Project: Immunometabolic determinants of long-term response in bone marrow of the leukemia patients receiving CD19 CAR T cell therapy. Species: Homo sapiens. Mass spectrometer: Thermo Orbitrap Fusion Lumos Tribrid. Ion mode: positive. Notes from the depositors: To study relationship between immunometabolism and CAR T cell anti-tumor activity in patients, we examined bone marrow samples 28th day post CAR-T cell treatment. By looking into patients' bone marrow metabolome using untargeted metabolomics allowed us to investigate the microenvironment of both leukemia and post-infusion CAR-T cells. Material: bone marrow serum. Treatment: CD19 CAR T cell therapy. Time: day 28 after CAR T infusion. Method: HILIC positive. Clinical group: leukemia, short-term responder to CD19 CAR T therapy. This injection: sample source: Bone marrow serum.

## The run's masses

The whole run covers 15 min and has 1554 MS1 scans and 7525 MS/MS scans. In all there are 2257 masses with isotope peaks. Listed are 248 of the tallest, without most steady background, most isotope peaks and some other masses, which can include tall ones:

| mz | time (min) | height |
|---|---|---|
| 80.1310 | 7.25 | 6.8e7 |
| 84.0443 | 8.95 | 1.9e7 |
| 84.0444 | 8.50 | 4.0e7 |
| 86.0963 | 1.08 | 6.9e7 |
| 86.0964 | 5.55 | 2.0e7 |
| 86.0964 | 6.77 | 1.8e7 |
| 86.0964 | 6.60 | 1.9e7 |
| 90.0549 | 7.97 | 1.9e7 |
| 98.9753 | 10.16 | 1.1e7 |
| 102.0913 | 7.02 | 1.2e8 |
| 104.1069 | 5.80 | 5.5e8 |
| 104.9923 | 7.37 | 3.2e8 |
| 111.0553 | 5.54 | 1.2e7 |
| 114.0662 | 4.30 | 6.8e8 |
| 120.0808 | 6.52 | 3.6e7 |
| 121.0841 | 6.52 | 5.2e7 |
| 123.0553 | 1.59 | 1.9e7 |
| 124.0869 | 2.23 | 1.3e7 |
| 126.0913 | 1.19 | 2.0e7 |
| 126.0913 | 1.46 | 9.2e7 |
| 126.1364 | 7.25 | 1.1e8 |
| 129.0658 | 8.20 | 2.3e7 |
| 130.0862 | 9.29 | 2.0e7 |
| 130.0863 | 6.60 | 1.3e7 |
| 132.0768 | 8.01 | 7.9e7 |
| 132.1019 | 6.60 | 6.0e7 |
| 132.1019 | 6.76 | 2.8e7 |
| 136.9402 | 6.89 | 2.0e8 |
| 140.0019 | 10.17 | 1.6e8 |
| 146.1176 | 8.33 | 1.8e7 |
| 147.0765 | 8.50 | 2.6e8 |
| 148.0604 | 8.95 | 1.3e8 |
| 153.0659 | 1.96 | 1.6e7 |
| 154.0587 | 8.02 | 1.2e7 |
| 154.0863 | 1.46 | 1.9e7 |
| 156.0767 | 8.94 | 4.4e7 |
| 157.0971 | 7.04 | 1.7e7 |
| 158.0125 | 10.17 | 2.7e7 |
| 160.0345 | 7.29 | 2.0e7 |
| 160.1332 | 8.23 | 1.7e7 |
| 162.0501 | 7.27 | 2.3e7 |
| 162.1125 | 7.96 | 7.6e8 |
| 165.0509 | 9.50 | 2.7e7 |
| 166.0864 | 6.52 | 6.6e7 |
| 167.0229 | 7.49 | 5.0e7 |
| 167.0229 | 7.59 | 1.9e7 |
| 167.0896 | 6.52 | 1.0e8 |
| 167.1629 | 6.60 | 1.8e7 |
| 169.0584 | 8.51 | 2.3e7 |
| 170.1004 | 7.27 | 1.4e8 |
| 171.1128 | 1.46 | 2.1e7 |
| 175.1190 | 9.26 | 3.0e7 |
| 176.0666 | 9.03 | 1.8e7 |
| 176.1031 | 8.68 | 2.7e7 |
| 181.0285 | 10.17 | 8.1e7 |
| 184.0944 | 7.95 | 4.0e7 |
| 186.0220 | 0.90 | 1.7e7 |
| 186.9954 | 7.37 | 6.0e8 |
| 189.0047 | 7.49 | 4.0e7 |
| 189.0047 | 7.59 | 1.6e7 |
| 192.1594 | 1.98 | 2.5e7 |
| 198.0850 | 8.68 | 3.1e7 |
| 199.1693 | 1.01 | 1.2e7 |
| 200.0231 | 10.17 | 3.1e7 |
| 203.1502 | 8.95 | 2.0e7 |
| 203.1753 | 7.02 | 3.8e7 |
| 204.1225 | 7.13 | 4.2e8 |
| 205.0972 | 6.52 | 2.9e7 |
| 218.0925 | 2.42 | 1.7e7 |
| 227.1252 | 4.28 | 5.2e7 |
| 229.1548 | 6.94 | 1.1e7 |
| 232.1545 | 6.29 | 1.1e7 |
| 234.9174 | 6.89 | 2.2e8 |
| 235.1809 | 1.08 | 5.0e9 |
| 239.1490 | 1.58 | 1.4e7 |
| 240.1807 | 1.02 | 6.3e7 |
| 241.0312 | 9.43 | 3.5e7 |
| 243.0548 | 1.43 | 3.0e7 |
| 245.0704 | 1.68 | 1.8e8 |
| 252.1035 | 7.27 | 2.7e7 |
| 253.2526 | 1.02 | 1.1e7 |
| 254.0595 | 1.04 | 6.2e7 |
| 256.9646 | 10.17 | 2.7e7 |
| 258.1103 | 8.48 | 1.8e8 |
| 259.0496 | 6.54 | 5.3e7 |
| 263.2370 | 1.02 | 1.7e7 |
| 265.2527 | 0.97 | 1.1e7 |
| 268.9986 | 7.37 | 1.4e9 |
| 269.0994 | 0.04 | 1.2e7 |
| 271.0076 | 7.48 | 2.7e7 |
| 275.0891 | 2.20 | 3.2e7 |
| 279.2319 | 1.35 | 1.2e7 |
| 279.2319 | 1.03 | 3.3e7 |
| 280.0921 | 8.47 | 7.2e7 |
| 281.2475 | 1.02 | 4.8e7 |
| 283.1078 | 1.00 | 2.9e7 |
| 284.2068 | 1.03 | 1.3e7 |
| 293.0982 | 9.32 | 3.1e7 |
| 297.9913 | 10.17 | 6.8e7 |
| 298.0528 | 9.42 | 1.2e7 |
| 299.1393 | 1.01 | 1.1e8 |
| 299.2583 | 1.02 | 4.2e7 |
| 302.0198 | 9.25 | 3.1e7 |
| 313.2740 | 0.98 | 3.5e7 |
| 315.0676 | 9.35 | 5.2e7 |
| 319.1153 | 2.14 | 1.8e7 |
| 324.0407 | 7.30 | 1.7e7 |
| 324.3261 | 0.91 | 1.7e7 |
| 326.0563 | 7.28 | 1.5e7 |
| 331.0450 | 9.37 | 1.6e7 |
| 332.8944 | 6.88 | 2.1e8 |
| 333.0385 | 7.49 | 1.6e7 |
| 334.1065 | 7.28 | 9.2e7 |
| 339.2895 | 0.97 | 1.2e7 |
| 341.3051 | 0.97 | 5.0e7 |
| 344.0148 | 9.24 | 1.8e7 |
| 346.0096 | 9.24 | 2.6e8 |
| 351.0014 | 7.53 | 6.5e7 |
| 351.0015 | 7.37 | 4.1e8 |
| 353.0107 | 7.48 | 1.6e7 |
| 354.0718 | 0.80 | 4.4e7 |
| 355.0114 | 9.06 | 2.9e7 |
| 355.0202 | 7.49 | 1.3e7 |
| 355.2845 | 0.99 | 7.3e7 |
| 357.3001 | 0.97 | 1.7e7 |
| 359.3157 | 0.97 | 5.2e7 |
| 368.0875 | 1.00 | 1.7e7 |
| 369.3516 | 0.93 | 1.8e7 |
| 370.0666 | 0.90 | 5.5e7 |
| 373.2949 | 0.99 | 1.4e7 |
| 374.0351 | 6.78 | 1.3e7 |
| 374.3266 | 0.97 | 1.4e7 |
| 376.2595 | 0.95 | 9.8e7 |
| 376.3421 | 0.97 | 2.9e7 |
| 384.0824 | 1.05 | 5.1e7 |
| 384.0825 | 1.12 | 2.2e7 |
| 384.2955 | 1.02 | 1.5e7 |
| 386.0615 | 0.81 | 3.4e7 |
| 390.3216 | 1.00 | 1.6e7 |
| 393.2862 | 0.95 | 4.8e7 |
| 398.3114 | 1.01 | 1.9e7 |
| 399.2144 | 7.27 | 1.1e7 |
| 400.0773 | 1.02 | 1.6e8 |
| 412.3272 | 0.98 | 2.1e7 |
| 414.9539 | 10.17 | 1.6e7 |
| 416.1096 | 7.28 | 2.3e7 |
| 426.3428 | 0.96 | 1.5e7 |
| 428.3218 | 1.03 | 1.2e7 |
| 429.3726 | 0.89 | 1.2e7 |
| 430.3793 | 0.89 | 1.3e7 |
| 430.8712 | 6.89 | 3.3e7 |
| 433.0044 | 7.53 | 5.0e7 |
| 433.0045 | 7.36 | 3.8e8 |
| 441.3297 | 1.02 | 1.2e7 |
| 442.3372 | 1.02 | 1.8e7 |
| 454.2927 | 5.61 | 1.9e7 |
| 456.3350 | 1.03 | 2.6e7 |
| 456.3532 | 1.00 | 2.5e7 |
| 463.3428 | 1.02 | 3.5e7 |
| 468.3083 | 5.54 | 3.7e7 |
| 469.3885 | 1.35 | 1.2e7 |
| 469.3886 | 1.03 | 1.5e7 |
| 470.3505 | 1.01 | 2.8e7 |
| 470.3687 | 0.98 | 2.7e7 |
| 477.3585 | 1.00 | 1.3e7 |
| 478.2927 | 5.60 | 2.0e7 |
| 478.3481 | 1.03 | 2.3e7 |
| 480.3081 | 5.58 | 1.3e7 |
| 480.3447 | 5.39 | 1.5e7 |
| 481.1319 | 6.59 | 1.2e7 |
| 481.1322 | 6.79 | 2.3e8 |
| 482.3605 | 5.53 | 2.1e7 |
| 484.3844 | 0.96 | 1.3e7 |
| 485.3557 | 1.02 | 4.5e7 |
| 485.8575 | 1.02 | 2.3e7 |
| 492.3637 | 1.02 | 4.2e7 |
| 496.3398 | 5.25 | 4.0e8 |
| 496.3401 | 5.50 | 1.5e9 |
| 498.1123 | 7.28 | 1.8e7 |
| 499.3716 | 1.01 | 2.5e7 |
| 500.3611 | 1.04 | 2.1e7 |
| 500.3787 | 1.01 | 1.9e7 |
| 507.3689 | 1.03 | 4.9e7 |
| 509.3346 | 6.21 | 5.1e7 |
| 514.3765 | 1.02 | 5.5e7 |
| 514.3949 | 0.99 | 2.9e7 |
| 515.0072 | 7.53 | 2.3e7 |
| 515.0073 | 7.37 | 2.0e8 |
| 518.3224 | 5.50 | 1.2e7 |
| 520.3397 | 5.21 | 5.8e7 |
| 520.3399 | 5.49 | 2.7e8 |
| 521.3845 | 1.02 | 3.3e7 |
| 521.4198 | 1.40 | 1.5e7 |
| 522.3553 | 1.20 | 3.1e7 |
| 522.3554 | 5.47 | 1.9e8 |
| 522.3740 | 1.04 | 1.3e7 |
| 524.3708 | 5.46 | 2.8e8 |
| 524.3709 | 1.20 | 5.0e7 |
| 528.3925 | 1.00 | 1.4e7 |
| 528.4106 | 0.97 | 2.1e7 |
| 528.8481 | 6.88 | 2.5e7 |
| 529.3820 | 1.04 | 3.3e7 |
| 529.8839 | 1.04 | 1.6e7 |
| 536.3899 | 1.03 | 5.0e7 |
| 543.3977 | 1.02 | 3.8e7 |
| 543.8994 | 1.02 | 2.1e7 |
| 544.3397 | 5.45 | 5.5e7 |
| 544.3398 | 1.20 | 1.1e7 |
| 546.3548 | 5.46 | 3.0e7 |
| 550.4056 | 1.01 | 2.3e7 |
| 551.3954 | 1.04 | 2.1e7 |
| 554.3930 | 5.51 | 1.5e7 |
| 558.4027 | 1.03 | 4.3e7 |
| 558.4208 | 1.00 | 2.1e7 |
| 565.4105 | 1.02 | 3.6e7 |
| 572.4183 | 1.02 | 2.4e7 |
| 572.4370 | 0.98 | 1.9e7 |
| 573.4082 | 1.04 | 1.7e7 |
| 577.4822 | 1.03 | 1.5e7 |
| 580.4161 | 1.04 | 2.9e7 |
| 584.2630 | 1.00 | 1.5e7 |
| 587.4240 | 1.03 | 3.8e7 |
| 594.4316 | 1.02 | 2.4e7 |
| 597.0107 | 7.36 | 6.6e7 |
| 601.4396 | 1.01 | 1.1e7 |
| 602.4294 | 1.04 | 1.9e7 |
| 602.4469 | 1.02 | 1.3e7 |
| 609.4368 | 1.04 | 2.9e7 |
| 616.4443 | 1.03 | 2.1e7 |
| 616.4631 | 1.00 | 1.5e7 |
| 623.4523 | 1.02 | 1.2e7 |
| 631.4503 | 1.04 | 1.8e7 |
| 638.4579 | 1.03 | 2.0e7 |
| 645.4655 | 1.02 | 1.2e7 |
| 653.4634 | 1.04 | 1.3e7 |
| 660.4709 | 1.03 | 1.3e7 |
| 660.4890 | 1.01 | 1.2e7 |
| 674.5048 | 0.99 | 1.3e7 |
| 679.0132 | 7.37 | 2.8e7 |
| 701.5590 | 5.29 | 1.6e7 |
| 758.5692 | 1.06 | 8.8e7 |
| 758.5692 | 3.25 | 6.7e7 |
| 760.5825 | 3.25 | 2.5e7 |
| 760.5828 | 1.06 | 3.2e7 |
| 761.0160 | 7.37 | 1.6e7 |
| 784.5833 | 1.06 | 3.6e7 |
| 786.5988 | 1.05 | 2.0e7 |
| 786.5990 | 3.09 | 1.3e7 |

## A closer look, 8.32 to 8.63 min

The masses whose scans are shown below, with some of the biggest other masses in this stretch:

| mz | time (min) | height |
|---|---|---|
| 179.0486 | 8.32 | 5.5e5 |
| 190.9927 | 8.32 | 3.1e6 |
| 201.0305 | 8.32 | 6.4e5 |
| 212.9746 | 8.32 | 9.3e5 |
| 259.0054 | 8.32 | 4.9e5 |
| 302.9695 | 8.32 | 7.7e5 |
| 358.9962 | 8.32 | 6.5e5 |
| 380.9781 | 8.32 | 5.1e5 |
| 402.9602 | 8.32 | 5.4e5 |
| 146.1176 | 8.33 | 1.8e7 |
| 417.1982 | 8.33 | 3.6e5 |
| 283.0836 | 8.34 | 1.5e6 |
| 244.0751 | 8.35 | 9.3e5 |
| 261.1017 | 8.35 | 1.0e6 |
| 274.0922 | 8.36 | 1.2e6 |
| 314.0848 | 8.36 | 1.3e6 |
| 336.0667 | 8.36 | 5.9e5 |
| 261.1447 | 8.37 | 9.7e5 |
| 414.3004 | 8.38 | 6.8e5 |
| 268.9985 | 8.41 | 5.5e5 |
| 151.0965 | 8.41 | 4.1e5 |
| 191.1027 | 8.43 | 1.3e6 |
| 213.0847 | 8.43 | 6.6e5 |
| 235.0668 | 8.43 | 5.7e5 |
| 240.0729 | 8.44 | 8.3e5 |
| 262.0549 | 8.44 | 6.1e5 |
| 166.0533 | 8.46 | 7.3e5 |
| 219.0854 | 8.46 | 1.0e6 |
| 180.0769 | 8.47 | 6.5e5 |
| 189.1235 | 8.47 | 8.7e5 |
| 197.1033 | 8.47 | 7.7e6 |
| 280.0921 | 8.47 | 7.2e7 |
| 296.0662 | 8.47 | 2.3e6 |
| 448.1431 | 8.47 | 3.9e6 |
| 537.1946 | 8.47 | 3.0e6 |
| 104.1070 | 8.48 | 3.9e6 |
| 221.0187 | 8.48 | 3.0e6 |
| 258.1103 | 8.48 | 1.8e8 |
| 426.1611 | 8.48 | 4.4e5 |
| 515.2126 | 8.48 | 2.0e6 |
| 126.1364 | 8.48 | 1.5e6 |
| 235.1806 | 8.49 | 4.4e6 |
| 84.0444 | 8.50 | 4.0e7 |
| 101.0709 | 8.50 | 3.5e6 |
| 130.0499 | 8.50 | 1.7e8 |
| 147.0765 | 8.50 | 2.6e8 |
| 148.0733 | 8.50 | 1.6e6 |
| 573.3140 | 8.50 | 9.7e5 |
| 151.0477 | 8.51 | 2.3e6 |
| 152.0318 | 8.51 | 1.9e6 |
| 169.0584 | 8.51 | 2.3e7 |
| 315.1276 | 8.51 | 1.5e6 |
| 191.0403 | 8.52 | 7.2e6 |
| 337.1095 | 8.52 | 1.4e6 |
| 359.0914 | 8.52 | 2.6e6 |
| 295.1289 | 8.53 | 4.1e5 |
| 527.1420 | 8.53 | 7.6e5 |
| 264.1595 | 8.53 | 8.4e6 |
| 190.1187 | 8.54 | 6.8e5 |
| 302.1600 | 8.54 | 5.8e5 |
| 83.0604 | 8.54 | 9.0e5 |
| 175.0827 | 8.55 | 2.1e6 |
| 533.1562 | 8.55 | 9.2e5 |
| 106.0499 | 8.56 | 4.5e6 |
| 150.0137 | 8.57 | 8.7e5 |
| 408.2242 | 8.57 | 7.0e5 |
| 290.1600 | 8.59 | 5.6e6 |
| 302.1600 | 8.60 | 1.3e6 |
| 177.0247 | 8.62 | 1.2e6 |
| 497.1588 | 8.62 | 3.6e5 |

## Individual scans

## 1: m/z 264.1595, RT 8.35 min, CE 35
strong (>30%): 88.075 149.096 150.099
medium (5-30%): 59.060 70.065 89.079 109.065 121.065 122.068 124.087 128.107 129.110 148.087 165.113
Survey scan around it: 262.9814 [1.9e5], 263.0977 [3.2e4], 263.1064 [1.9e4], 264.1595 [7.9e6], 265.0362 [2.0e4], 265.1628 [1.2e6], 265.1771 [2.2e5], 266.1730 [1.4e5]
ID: Ion C15H22NO3+, likely [M+H]+ of C15H21NO3; structure open. Much of the strong signal is not assigned to this ion.

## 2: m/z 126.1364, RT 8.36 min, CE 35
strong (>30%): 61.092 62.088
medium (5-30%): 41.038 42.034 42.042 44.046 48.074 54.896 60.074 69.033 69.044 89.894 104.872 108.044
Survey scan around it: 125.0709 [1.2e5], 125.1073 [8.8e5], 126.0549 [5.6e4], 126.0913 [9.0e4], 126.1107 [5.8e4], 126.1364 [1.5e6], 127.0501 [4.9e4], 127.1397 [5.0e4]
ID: No annotation.

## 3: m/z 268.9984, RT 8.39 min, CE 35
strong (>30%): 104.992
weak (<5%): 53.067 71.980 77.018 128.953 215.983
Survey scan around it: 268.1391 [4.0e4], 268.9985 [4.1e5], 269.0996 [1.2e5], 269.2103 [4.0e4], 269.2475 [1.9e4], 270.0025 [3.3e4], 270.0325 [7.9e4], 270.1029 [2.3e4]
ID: Probably not a sample metabolite as such: salt cluster ion, C6H9O6Na4+. This scan alone may not settle the call. (p = 0.95)

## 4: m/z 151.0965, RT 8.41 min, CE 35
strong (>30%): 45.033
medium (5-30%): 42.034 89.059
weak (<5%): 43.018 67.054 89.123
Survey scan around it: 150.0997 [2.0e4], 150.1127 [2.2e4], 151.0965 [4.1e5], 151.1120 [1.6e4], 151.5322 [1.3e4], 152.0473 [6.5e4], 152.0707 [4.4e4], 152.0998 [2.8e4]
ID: [M+H]+ of C6H14O4, probably Triethylene glycol, OCCOCCOCCO. (p = 0.77). Likely class: Organooxygen compounds.
Annotated peaks: 45.033 = C2H5O+; 89.059 = C4H9O2+ from *CCOCCO
Chance of each structure for C6H14O4 [M+H]+: Triethylene glycol, OCCOCCOCCO (77%); something else (23%)

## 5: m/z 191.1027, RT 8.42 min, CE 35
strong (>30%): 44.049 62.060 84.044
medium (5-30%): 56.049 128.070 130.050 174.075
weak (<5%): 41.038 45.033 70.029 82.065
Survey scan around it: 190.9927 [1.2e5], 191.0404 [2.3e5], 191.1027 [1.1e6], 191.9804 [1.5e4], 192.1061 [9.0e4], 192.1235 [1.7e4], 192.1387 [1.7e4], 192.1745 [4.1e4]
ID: Tentatively n5-(2-hydroxyethyl)-l-glutamine, NC(CCC(=O)NCCO)C(=O)O (C7H14N2O4, [M+H]+). (p = 0.58). Likely class: Carboxylic acids and derivatives.
Annotated peaks: 44.049 = C2H6N+; 45.033 = C2H5O+; 56.049 = C3H6N+; 62.060 = C2H8NO+; 84.044 = C4H6NO+; 128.070 = C6H10NO2+; 130.050 = C5H8NO3+; 174.075 = C7H12NO4+
Chance of each structure for C7H14N2O4 [M+H]+: n5-(2-hydroxyethyl)-l-glutamine, NC(CCC(=O)NCCO)C(=O)O (58%); 2-amino-5-(2-aminoethoxy)-5-oxopentanoic acid, NCCOC(=O)CCC(N)C(=O)O (12%); something else (30%)

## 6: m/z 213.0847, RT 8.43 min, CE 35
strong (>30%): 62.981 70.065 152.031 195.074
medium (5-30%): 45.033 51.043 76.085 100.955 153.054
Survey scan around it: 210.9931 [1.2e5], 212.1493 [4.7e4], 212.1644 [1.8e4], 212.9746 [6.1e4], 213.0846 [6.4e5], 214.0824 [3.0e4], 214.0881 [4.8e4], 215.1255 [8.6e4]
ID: Comes out with scan 5, and together they fit one molecule, C7H14N2O4, as [M+H]+ there and [M+Na]+ here. That would make the ion C7H14N2NaO4+.
Annotated peaks: 45.033 = C2H5O+; 70.065 = C4H8N+; 152.031 = C5H7NNaO3+; 195.074 = C7H12N2NaO3+
Chance of each structure for C7H14N2O4 [M+Na]+: CC(=O)N(O)CCCC(N)C(=O)O (16%); something else (84%)

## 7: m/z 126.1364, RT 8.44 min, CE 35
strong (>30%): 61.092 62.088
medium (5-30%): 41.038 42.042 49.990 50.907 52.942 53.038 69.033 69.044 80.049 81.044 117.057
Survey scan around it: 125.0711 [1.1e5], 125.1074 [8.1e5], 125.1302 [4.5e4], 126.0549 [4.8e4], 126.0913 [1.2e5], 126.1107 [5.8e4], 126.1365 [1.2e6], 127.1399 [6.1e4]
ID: No annotation.

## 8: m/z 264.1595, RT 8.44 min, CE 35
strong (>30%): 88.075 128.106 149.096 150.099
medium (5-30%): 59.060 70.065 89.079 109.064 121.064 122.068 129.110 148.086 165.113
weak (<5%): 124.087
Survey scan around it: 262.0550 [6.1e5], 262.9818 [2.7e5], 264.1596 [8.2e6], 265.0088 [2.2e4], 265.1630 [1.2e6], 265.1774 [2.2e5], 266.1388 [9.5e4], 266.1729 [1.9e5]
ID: Ion C15H22NO3+, likely [M+H]+ of C15H21NO3; structure open. (p = 0.95).
Annotated peaks: 70.065 = C4H8N+; 88.075 = C4H10NO+; 109.064 = C7H9O+; 121.064 = C8H9O+; 128.106 = C7H14NO+; 149.096 = C10H13O+
Chance of each structure for C15H21NO3 [M+H]+: 1-(4-methoxyphenyl)-2-methyl-2-morpholin-4-ylpropan-1-one, COc1ccc(C(=O)C(C)(C)N2CCOCC2)cc1 (27%); 1-(3-methoxyphenyl)-2-methyl-2-morpholin-4-ylpropan-1-one, COc1cccc(C(=O)C(C)(C)N2CCOCC2)c1 (5%); 2-(4-methoxyphenyl)-2-methyl-1-morpholin-4-ylpropan-1-one, COc1ccc(C(C)(C)C(=O)N2CCOCC2)cc1 (4%); something else (64%)

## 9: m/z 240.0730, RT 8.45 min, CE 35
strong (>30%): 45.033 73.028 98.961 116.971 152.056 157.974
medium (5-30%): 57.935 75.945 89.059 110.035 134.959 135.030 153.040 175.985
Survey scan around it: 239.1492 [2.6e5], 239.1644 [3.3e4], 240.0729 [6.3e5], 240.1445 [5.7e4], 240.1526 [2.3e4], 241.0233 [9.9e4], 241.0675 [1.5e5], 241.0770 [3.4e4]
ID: Tentatively 9-Carboxymethoxymethylguanine, Nc1nc2c(ncn2COCC(=O)O)c(=O)[nH]1 (C8H9N5O4, [M+H]+). (p = 0.62). Likely class: Imidazopyrimidines.
Annotated peaks: 45.033 = C2H5O+; 73.028 = C3H5O2+; 110.035 = C4H4N3O+; 135.030 = C5H3N4O+; 152.056 = C5H6N5O+; 153.040 = C5H5N4O2+
Chance of each structure for C8H9N5O4 [M+H]+: 9-Carboxymethoxymethylguanine, Nc1nc2c(ncn2COCC(=O)O)c(=O)[nH]1 (62%); something else (38%)

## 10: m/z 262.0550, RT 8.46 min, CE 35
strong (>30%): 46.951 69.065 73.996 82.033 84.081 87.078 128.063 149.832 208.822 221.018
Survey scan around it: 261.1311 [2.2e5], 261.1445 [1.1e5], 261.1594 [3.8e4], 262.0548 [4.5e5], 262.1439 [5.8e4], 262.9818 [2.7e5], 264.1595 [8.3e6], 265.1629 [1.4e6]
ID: Elutes with scan 9, and together they fit one molecule, C8H9N5O4, as [M+H]+ there and [M+Na]+ here. So this ion is probably C8H9N5NaO4+.

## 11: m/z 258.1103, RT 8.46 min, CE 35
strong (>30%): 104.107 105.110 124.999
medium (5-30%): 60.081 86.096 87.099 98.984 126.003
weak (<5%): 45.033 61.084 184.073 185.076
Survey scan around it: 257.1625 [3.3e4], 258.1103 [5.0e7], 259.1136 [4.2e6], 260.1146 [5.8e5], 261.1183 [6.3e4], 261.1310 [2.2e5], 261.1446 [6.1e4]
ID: Ion formula C8H21NO6P+; adduct and structure open. Much of the strong signal is not assigned to this ion.

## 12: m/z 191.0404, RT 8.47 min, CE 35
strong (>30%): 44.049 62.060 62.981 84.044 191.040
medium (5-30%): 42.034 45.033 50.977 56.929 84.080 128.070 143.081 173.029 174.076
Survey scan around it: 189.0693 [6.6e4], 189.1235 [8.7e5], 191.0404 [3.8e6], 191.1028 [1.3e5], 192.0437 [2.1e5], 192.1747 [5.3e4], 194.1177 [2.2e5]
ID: Precursor loses H2O to 173.029. Fragments with one fitting formula: 84.044 C4H6NO+.

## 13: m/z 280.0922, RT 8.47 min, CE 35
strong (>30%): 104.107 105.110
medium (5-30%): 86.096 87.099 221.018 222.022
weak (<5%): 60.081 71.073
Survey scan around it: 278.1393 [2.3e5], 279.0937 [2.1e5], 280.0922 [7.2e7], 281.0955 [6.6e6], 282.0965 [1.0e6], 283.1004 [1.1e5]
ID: Appears at about the same time as scan 11, and together they fit one molecule, C8H20NO6P, as [M+H]+ there and [M+Na]+ here. That would make the ion C8H20NNaO6P+.

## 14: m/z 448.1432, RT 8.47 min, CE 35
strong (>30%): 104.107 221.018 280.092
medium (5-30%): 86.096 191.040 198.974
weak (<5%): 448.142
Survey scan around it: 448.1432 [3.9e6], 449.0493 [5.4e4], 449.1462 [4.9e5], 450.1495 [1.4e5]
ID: Fragments with one fitting formula: 104.107 C5H14NO+, 86.096 C5H12N+.

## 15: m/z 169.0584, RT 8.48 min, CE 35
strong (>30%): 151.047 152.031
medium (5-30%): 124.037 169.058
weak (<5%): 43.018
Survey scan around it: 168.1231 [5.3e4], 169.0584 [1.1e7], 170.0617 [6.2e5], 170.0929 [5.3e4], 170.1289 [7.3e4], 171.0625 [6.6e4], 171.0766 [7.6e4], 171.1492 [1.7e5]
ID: [M+Na]+ of C5H10N2O3, probably Glutamine, NC(=O)CCC(N)C(=O)O. (p = 0.81). Likely class: Carboxylic acids and derivatives.
Annotated peaks: 124.037 = C4H7NNaO2+; 151.047 = C5H8N2NaO2+; 152.031 = C5H7NNaO3+; 169.058 = precursor
Chance of each structure for C5H10N2O3 [M+Na]+: Glutamine, NC(=O)CCC(N)C(=O)O (81%); something else (19%)

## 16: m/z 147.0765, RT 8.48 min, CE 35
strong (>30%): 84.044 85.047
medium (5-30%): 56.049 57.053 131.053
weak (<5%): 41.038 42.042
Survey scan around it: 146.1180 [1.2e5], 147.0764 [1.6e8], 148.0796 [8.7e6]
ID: Appears at about the same time as scan 15, and together they fit one molecule, C5H10N2O3, as [M+Na]+ there and [M+H]+ here. So this ion is probably C5H11N2O3+.

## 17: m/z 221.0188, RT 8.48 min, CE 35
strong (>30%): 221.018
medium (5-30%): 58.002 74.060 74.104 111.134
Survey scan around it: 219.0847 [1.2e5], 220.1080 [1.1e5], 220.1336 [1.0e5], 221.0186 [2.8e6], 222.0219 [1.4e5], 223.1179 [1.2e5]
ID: Ion formula C5H11NaO6P+; adduct and structure open. May be an in-source fragment.

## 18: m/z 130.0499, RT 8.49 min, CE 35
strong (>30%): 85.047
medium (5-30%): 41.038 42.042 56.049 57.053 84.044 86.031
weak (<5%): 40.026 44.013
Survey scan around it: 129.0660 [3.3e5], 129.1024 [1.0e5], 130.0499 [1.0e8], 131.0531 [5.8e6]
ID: Ion formula C5H8NO3+; adduct and structure open. May be an in-source fragment. Much of the strong signal is not assigned to this ion.

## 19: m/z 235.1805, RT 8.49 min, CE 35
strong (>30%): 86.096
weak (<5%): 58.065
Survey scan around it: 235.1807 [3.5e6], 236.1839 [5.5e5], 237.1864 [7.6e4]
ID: Ion C14H23N2O+, likely [M+H]+ of C14H22N2O; structure open. (p = 0.99).
Annotated peaks: 86.096 = C5H12N+

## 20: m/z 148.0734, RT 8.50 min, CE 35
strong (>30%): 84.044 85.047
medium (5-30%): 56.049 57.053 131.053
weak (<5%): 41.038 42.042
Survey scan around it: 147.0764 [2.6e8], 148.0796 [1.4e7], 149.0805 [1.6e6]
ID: Fragments with one fitting formula: 84.044 C4H6NO+, 56.049 C3H6N+. The spectrum may be mixed.

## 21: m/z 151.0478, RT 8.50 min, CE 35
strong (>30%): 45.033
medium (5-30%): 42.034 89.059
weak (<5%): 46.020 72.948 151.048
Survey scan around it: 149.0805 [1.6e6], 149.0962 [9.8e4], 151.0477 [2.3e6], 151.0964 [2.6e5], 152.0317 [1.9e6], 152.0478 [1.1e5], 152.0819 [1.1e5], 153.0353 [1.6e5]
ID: Comes out with scan 15, which has this ion among its fragments, so it may be a piece broken off in the ion source. Without that clue: Ion formula probably C5H8N2NaO2+. This ion alone may not settle the call. (p = 0.76).
Annotated peaks: 42.034 = C2H4N+; 45.033 = C2H5O+; 151.048 = precursor

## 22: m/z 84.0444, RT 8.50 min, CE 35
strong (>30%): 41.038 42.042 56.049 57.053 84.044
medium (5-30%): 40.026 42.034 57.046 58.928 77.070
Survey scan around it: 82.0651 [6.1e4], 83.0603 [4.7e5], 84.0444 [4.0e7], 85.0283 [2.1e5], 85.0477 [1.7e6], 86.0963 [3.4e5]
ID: Elutes with scan 18, whose fragments include this mass, so it may be a piece formed before the scan. Going by this scan only: Ion formula probably C4H6NO+. May be an in-source fragment.

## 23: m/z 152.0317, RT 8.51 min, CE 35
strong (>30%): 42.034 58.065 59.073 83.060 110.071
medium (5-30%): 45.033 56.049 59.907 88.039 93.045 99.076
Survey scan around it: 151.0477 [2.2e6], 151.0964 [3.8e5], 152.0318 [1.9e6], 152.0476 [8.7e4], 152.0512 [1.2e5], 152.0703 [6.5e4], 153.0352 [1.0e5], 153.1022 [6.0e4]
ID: Appears at about the same time as scan 15, whose fragments include this mass, so it may be a piece broken off in the ion source. Without that clue: Ion formula probably C5H7NNaO3+. This ion alone may not settle the call. Much of the strong signal is not assigned to this ion.

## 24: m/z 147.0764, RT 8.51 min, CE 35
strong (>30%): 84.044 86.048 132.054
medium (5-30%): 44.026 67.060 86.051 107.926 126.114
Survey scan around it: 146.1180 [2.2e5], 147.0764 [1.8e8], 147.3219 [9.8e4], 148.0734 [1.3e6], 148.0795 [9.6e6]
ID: Comes out with scan 15, and together they fit one molecule, C5H10N2O3, as [M+Na]+ there and [M+H]+ here. Tentatively Glutamine, NC(=O)CCC(N)C(=O)O (C5H10N2O3, [M+H]+).

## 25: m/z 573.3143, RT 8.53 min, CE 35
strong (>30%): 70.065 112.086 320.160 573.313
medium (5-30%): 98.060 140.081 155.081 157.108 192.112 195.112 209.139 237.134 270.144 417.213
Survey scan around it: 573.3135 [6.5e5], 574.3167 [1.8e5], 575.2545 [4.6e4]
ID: [M+H]+ of C27H40N8O6; a weak lead is NC(N)=NCCCC(N)C(=O)N1CCCC1C(=O)N1CCCC1C(=O)NCC(=O)NC(Cc1ccccc1)C(=O)O or something close to it. (p = 0.63). Likely class: Polypeptides.
Annotated peaks: 70.065 = C4H8N+; 98.060 = C5H8NO+; 112.086 = C5H10N3+; 140.081 = C6H10N3O+; 155.081 = C7H11N2O2+; 157.108 = C6H13N4O+; 192.112 = C10H14N3O+; 195.112 = C10H15N2O2+; 209.139 = C10H17N4O+; 237.134 = C11H17N4O2+; 417.213 = C21H29N4O5+; 573.313 = precursor

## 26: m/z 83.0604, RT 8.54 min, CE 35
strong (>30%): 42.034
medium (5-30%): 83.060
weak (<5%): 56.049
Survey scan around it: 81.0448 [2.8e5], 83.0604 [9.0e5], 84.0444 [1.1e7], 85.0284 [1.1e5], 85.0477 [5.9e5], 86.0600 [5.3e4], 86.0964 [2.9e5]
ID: Ion formula C4H7N2+; adduct and structure open. May be an in-source fragment. (p = 0.99).
Annotated peaks: 42.034 = C2H4N+; 83.060 = precursor

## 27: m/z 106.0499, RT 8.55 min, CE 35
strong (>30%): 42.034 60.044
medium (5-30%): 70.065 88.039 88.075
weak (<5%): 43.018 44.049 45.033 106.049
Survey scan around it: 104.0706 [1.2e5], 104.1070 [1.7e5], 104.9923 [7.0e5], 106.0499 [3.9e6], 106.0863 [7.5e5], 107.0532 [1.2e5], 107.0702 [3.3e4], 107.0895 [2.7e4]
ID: Putatively SERINE (C3H7NO3, [M+H]+): C(O)C(N)C(=O)O. (Organic acids and derivatives > Carboxylic acids and derivatives).
Annotated peaks: 42.034 = C2H4N+; 43.018 = C2H3O+; 44.049 = C2H6N+; 60.044 = C2H6NO+; 88.039 = C3H6NO2+; 106.049 = precursor

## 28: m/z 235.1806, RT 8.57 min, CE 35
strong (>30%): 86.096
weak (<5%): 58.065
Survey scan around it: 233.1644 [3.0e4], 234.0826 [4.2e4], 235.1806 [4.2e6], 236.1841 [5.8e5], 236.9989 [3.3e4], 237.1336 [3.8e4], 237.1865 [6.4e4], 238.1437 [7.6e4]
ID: Ion C14H23N2O+, likely [M+H]+ of C14H22N2O; structure open. (p = 0.99).
Annotated peaks: 86.096 = C5H12N+

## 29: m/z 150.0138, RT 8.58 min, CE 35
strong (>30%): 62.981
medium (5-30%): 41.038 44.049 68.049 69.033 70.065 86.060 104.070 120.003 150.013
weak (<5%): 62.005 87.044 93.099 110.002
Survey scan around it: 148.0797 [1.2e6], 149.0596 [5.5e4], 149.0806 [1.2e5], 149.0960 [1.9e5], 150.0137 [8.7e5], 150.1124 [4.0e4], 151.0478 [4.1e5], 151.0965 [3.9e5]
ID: Comes out with scan 27, and together they fit one molecule, C3H7NO3, as [M+H]+ there and [M+2Na-H]+ here. Without that clue: Precursor loses CH2O to 120.003.

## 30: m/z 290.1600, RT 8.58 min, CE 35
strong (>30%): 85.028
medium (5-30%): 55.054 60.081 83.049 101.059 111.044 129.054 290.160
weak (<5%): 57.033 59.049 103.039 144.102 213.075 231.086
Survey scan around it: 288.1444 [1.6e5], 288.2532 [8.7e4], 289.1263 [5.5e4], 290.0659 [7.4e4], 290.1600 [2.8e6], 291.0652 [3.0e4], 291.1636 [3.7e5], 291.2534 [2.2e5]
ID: A weak lead: CAR 6:1;O2, C13H23NO6, [M+H]+. (p = 0.75).
Annotated peaks: 55.054 = C4H7+; 60.081 = C3H10N+; 83.049 = C5H7O+; 85.028 = C4H5O2+; 101.059 = C5H9O2+; 111.044 = C6H7O2+; 129.054 = C6H9O3+; 290.160 = precursor

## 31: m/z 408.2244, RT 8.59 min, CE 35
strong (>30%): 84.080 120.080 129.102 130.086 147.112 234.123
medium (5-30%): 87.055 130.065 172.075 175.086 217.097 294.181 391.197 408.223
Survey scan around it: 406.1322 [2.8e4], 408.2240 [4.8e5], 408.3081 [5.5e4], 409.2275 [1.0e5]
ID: [M+H]+ of C19H29N5O5; a weak lead is asparagylphenylalanyllysine, NCCCCC(NC(=O)C(Cc1ccccc1)NC(=O)C(N)CC(N)=O)C(=O)O or something close to it. (p = 0.63). Likely class: Polypeptides.
Annotated peaks: 84.080 = C5H10N+; 87.055 = C3H7N2O+; 120.080 = C8H10N+; 129.102 = C6H13N2O+; 130.065 = C9H8N+; 130.086 = C6H12NO2+; 147.112 = C6H15N2O2+; 172.075 = C11H10NO+; 175.086 = C10H11N2O+; 217.097 = C12H13N2O2+; 234.123 = C12H16N3O2+; 294.181 = C15H24N3O3+; 391.197 = C19H27N4O5+; 408.223 = precursor

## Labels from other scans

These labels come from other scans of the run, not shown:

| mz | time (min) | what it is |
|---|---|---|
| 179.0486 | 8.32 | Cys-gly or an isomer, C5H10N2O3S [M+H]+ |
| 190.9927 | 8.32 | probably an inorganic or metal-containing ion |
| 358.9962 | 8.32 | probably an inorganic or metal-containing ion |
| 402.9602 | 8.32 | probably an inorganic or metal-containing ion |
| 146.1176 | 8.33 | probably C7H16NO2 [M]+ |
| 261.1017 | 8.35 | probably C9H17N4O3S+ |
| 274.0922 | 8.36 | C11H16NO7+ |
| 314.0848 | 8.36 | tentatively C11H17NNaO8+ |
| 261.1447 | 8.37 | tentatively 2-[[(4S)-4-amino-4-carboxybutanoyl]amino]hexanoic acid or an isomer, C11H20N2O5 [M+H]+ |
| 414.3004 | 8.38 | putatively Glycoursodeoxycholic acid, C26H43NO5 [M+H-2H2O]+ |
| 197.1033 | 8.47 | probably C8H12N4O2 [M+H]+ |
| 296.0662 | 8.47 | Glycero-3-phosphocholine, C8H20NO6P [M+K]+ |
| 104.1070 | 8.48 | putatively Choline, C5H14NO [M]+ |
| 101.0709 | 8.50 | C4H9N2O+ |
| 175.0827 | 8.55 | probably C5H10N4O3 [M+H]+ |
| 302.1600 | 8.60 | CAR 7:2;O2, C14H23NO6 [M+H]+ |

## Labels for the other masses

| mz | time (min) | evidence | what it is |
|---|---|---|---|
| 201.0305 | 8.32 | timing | probably [M+Na]+ of the molecule that gives 179.0486 (Cys-gly or an isomer) |
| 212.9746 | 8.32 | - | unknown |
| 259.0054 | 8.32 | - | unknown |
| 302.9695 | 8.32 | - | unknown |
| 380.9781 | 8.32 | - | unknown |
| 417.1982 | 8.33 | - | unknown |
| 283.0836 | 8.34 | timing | probably [M+Na]+ of the molecule that gives 261.1017 (C9H16N4O3S) |
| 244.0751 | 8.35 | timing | probably [M+H-NH3]+ of the molecule that gives 261.1017 (C9H16N4O3S) |
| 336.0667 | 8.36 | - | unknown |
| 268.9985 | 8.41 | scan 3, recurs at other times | probably a salt cluster ion (perhaps background, or a peak's tail) |
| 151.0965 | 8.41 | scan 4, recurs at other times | likely Triethylene glycol, C6H14O4 [M+H]+, usually a lab contaminant (perhaps background, or a peak's tail) |
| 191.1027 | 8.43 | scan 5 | tentatively n5-(2-hydroxyethyl)-l-glutamine, C7H14N2O4 [M+H]+ |
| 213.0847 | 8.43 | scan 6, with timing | probably [M+Na]+ of the molecule that gives 191.1027 (tentatively n5-(2-hydroxyethyl)-l-glutamine) |
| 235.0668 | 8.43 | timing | probably [M+2Na-H]+ of the molecule that gives 191.1027 (tentatively n5-(2-hydroxyethyl)-l-glutamine) |
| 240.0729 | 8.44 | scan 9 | tentatively 9-Carboxymethoxymethylguanine, C8H9N5O4 [M+H]+ |
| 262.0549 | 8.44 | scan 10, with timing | probably [M+Na]+ of the molecule that gives 240.0729 (tentatively 9-Carboxymethoxymethylguanine) |
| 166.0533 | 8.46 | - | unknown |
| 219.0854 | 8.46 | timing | probably [M+Na]+ of the molecule that gives 197.1033 (C8H12N4O2) |
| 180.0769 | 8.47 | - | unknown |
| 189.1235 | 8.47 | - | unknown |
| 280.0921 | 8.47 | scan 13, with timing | probably [M+Na]+ of the molecule that gives 296.0662 (Glycero-3-phosphocholine) |
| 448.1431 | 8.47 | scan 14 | unknown |
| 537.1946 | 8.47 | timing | probably [2M+Na]+ of the molecule that gives 296.0662 (Glycero-3-phosphocholine) |
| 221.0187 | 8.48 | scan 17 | probably C5H11NaO6P+ |
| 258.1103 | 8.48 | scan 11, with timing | probably [M+H]+ of the molecule that gives 296.0662 (Glycero-3-phosphocholine) |
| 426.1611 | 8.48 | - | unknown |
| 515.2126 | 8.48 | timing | probably [2M+H]+ of the molecule that gives 296.0662 (Glycero-3-phosphocholine) |
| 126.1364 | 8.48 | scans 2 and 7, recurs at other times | unknown (perhaps background, or a peak's tail) |
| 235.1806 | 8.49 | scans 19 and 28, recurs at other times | probably C14H22N2O [M+H]+ (perhaps background, or a peak's tail) |
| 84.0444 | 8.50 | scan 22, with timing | C4H6NO+, probably an in-source fragment of the molecule that gives 130.0499 (C5H8NO3+) |
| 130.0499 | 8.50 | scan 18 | probably C5H8NO3+ (the spectrum may be mixed) |
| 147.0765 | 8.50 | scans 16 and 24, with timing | probably [M+H]+ of the molecule that gives 169.0584 (likely Glutamine) |
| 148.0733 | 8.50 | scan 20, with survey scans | probably an isotope peak of 147.0765 |
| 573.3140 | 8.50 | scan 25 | tentatively NC(N)=NCCCC(N)C(=O)N1CCCC1C(=O)N1CCCC1C(=O)NCC(=O)NC(Cc1ccccc1)C(=O)O or an isomer, C27H40N8O6 [M+H]+ |
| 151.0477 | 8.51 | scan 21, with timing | C5H8N2NaO2+, probably an in-source fragment of the molecule that gives 169.0584 (likely Glutamine) |
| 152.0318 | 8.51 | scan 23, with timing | C5H7NNaO3+, probably an in-source fragment of the molecule that gives 169.0584 (likely Glutamine) |
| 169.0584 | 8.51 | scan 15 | likely Glutamine, C5H10N2O3 [M+Na]+ |
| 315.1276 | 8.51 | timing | probably [2M+Na]+ of the molecule that gives 169.0584 (likely Glutamine) |
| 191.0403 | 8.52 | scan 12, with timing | probably [M+2Na-H]+ of the molecule that gives 169.0584 (likely Glutamine) |
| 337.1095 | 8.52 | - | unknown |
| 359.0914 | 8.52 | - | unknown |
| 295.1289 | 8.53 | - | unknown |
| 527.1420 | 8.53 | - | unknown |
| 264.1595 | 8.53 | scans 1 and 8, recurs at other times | probably C15H21NO3 [M+H]+ (the spectrum may be mixed) (perhaps background, or a peak's tail) |
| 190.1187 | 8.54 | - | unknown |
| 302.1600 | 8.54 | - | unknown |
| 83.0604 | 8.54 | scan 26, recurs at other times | C4H7N2+ (perhaps background, or a peak's tail) |
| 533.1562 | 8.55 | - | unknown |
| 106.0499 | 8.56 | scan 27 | putatively SERINE, C3H7NO3 [M+H]+ |
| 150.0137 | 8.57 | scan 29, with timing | probably [M+2Na-H]+ of the molecule that gives 106.0499 (putatively SERINE) |
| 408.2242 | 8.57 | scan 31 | tentatively asparagylphenylalanyllysine or an isomer, C19H29N5O5 [M+H]+ |
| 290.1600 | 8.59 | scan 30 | tentatively CAR 6:1;O2, C13H23NO6 [M+H]+ |
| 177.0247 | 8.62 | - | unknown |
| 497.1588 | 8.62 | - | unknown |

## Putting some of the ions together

- At 8.32 min, 2 masses probably come from one molecule, Cys-gly or an isomer (C5H10N2O3S): 179.0486 [M+H]+ and 201.0305 [M+Na]+.
- At 8.35 min, 3 masses probably come from one molecule, C9H16N4O3S: 261.1017 [M+H]+, 283.0836 [M+Na]+ and 244.0751 [M+H-NH3]+.
- At 8.43 min, 3 masses probably come from one molecule, tentatively n5-(2-hydroxyethyl)-l-glutamine (C7H14N2O4): 191.1027 [M+H]+, 213.0847 [M+Na]+ and 235.0668 [M+2Na-H]+.
- At 8.44 min, 2 masses probably come from one molecule, tentatively 9-Carboxymethoxymethylguanine (C8H9N5O4): 240.0729 [M+H]+ and 262.0549 [M+Na]+.
- At 8.47 min, 5 masses probably come from one molecule, Glycero-3-phosphocholine (C8H20NO6P): 296.0662 [M+K]+, 258.1103 [M+H]+, 280.0921 [M+Na]+, 515.2126 [2M+H]+ and 537.1946 [2M+Na]+.
- At 8.47 min, 2 masses probably come from one molecule, C8H12N4O2: 197.1033 [M+H]+ and 219.0854 [M+Na]+.
- At 8.51 min, 6 masses probably come from one molecule, likely Glutamine (C5H10N2O3): 169.0584 [M+Na]+, 147.0765 [M+H]+, 191.0403 [M+2Na-H]+, 315.1276 [2M+Na]+, 151.0477 fragment and 152.0318 fragment.
- At 8.56 min, 2 masses probably come from one molecule, putatively SERINE (C3H7NO3): 106.0499 [M+H]+ and 150.0137 [M+2Na-H]+.